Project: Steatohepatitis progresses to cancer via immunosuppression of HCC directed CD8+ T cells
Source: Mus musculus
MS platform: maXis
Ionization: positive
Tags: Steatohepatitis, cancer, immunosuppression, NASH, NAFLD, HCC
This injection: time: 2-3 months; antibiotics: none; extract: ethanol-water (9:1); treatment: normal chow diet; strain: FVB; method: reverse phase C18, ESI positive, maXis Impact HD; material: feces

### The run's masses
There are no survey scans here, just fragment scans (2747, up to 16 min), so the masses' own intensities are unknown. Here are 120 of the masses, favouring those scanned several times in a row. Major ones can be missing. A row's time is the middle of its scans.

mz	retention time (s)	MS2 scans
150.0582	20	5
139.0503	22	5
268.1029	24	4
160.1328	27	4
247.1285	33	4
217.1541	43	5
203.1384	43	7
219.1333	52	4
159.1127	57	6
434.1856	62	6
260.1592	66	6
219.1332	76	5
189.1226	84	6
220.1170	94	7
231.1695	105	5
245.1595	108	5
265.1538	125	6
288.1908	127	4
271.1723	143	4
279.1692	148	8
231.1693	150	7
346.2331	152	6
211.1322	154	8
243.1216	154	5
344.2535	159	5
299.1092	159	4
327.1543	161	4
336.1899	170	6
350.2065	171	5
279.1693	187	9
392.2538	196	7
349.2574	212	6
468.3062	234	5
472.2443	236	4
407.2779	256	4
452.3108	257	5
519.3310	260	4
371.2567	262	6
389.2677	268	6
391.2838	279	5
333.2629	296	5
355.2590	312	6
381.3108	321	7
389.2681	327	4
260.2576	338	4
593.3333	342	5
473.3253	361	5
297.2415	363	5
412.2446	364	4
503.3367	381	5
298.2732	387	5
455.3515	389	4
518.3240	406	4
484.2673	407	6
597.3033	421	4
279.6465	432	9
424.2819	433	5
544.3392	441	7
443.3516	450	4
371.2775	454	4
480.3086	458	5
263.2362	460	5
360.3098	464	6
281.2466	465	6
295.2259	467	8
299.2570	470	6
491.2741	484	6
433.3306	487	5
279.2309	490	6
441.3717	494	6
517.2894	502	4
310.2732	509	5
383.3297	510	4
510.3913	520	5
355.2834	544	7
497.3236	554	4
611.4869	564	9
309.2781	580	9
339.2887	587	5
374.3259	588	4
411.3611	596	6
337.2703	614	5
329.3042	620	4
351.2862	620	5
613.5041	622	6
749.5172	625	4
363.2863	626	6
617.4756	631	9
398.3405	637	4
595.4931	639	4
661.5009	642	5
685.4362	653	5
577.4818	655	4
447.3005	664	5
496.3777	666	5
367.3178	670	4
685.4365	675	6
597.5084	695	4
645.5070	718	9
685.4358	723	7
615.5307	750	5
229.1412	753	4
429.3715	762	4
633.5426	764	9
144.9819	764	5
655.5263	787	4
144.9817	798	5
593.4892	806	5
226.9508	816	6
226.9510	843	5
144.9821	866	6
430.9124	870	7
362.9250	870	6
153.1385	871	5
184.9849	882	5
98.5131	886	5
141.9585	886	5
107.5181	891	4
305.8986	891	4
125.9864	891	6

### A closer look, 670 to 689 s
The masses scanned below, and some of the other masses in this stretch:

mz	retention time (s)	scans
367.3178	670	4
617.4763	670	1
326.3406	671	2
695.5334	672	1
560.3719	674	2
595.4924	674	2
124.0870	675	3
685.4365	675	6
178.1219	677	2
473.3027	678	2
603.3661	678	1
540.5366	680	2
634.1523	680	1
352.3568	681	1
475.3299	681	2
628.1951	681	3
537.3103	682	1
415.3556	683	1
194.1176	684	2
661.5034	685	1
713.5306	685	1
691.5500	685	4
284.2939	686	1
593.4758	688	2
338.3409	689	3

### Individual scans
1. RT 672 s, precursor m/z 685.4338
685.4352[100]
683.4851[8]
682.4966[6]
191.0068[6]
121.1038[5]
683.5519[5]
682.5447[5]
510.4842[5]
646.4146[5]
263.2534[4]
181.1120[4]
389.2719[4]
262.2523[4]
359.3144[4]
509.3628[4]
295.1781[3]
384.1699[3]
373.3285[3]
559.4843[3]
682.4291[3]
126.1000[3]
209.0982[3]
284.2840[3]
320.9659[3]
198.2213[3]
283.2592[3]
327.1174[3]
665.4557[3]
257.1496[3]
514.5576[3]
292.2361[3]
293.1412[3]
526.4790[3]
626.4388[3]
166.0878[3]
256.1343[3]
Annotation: Composition C42H63NaO4P+; not identified further. This ion alone may not settle the call.

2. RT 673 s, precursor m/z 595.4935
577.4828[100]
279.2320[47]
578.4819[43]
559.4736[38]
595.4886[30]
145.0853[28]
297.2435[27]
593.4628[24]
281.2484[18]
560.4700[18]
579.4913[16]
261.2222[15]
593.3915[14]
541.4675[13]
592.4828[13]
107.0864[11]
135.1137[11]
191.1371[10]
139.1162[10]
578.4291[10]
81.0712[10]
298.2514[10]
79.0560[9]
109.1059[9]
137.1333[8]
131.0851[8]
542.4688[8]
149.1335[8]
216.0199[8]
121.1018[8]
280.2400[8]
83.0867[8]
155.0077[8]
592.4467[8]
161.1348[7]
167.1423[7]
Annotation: Tentative composition C36H67O6+. A better scan would help confirm this.
Peak formulas, by exact mass: 595.4886: C36H67O6+ (precursor) | 577.4828: C36H65O5+ (H2O lost) | 559.4736: C36H63O4+ (2 H2O lost) | 297.2435: C18H33O3+ | 281.2484: C18H33O2+ | 279.2320: C18H31O2+ | 261.2222: C18H29O+ | 167.1423: C11H19O+ | 149.1335: C11H17+ | 145.0853: C7H13O3+ | 137.1333: C10H17+ | 131.0851: C10H11+ | 121.1018: C9H13+ | 107.0864: C8H11+

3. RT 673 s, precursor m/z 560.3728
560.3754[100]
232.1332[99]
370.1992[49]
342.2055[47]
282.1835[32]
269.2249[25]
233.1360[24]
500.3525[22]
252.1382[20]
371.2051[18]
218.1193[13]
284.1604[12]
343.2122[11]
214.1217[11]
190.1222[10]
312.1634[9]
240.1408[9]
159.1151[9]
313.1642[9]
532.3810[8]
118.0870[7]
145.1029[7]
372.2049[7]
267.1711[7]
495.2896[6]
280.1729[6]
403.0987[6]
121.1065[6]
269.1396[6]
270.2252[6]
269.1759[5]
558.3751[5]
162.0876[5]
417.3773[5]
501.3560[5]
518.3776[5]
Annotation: Mass differences fit C2H4O2 to 500.3525. Low-mass fragments fit 118.0870 C5H12NO2+. No formula scored well. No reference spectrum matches.

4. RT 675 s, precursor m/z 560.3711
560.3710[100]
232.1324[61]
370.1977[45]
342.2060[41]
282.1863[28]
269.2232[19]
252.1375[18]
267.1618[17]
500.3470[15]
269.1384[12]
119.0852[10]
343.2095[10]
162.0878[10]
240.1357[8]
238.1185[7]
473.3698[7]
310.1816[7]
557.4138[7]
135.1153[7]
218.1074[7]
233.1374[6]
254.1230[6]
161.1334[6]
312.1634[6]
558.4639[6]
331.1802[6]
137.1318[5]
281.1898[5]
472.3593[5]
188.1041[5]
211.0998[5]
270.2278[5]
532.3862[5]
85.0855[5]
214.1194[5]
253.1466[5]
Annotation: Low-mass fragments fit 137.1318 C10H17+, 119.0852 C9H11+. No formula scored well. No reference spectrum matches.

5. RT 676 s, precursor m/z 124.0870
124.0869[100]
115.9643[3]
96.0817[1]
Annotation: Tentative composition C6H10N3+. A better scan would help confirm this.

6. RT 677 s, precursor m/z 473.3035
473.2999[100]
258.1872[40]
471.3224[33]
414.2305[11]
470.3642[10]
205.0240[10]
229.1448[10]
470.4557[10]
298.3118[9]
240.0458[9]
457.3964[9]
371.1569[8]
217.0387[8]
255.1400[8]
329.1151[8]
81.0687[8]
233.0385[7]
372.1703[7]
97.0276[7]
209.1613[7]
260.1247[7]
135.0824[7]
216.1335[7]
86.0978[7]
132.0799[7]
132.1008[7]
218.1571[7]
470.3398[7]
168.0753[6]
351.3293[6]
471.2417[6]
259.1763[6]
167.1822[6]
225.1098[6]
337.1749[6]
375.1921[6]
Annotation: Mass differences fit C3H9N to 414.2305. No formula scored well. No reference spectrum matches.

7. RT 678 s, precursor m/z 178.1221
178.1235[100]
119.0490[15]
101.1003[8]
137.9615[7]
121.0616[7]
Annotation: Composition C11H16NO+; not identified further.

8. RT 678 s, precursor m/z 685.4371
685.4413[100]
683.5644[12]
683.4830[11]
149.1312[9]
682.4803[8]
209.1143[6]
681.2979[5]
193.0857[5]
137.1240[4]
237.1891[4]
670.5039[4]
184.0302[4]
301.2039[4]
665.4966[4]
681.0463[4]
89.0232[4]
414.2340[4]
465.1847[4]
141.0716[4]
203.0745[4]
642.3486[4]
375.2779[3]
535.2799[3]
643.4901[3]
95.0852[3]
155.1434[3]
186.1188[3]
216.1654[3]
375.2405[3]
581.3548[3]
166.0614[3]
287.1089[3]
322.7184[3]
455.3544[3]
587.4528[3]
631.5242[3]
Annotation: Low-mass fragments fit 155.1434 C10H19O+, 95.0852 C7H11+, 89.0232 C3H5O3+. No formula scored well. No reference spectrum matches.

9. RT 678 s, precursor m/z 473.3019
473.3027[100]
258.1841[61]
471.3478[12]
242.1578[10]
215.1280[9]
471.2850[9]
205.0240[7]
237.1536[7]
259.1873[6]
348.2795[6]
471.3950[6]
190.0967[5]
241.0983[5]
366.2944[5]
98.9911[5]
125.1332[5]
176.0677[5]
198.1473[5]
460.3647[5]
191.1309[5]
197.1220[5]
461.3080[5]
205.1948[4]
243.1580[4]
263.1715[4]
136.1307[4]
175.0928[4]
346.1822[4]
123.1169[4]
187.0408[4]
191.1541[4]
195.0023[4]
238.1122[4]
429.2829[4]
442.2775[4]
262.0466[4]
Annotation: Low-mass fragments fit 125.1332 C9H17+, 123.1169 C9H15+. No formula scored well. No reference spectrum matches.

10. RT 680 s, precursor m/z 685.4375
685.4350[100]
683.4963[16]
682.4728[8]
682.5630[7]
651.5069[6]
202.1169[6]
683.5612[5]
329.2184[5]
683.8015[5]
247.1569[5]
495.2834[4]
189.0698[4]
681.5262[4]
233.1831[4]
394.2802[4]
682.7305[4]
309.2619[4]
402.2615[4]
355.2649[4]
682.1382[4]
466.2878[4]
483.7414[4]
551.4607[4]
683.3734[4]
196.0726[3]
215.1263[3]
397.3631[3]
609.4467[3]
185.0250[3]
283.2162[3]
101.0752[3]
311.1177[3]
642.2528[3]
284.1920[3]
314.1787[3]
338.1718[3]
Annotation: Tentative composition C42H63NaO4P+. This ion alone may not settle the call.

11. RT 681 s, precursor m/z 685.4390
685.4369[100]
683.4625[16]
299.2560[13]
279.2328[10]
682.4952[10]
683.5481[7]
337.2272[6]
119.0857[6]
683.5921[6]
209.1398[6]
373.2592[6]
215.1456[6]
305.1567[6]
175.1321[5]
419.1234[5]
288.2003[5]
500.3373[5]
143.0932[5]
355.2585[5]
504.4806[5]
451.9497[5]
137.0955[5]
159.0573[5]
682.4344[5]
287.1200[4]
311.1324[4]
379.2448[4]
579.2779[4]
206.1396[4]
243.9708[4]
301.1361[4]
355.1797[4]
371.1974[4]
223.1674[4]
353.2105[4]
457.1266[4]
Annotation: Low-mass fragments fit 119.0857 C9H11+. No formula scored well. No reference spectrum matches.

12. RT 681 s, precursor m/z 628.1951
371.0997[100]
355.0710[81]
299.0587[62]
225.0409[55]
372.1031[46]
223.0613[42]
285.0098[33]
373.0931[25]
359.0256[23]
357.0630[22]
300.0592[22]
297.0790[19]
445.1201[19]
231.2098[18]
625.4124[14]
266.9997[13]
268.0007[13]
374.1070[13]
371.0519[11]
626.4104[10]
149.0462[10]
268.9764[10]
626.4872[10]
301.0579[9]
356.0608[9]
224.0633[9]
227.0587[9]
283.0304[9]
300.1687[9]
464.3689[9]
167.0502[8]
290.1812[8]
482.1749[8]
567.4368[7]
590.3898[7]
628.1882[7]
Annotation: Reads as siloxane background ion.

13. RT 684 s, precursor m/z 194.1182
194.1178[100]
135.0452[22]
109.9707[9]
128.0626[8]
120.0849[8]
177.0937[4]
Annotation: Composition C11H16NO2+; not identified further. A better scan would help confirm this.

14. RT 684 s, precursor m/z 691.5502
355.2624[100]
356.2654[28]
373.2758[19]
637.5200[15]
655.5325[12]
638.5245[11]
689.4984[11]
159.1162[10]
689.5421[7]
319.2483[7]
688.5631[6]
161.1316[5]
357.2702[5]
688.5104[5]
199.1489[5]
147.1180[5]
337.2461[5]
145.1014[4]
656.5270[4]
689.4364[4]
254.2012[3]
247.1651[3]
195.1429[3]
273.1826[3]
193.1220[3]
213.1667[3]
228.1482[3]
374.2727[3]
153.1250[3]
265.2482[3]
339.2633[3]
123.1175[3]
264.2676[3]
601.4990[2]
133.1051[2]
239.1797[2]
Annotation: Tentative composition C42H75O7+. A better scan would help confirm this.
Peak formulas, by exact mass: 655.5325: C42H71O5+ (2 H2O lost) | 638.5245: C42H70O4+• | 637.5200: C42H69O4+ (3 H2O lost) | 355.2624: C24H35O2+ | 319.2483: C17H35O5+ | 199.1489: C15H19+ | 161.1316: C12H17+ | 159.1162: C12H15+ | 145.1014: C11H13+

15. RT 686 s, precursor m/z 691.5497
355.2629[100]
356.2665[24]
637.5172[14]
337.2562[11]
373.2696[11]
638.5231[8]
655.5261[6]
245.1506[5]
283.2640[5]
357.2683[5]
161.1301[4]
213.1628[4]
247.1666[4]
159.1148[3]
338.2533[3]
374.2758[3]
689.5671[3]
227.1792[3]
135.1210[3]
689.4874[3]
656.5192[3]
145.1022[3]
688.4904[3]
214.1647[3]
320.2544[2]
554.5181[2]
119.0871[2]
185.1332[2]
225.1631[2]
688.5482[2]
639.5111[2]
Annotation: Tentative composition C42H75O7+. A better scan would help confirm this.
Peak formulas, by exact mass: 637.5172: C42H69O4+ (3 H2O lost) | 355.2629: C24H35O2+ | 283.2640: C18H35O2+

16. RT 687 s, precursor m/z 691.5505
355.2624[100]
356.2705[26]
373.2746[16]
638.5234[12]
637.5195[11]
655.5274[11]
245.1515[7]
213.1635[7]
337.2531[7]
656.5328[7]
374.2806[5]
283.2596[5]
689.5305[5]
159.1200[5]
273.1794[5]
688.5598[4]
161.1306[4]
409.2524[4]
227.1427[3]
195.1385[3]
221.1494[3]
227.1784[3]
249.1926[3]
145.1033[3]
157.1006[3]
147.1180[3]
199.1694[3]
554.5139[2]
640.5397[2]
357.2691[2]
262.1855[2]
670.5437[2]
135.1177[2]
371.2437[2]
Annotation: C42H75O7+; most likely C42H74O7 as [M+H]+. No structure assigned.
Structure candidates for C42H74O7 [M+H]+, most likely first: CCCCCCC(O)CCCCCCCCCCC(=O)OC1CCC2(C)C(C1)CC(O)C1C2CC(O)C2(C)C(C(C)CCC(=O)O)CCC12 (in silico): 13% | CC(CCC(=O)OCCCCCCCCCCCCCCCCCC(=O)O)C1CCC2C3C(O)CC4CC(O)CCC4(C)C3CC(O)C12C (in silico): 6% | none of these: 81%
Peak formulas, by exact mass: 655.5274: C42H71O5+ (2 H2O lost) | 637.5195: C42H69O4+ (3 H2O lost) | 373.2746: C24H37O3+ | 356.2705: C24H36O2+• | 355.2624: C24H35O2+ | 337.2531: C24H33O+ | 213.1635: C16H21+

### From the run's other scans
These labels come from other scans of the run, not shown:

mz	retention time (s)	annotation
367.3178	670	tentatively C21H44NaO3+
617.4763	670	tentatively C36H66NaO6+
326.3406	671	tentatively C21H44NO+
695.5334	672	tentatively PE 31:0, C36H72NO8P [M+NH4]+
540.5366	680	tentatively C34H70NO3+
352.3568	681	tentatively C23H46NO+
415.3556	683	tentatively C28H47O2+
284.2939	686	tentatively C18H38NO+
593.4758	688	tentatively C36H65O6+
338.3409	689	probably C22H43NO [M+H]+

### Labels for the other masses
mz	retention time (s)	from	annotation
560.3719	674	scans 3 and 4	not assigned
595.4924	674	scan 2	tentatively C36H67O6+
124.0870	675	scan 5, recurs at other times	tentatively C6H10N3+ (perhaps background, or a peak's tail)
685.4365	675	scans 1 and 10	probably C42H63NaO4P+
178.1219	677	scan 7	probably C11H16NO+
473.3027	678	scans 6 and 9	not assigned
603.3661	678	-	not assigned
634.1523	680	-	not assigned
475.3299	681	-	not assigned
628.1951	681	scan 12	probably a siloxane background ion
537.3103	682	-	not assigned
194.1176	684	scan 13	probably C11H16NO2+
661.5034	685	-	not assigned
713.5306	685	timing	probably [M+Na]+ of the molecule that gives 691.5500 (C42H74O7)
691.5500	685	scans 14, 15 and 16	probably C42H74O7 [M+H]+

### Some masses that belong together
- At 685 s, 2 masses probably come from one molecule, C42H74O7: 691.5500 [M+H]+ and 713.5306 [M+Na]+.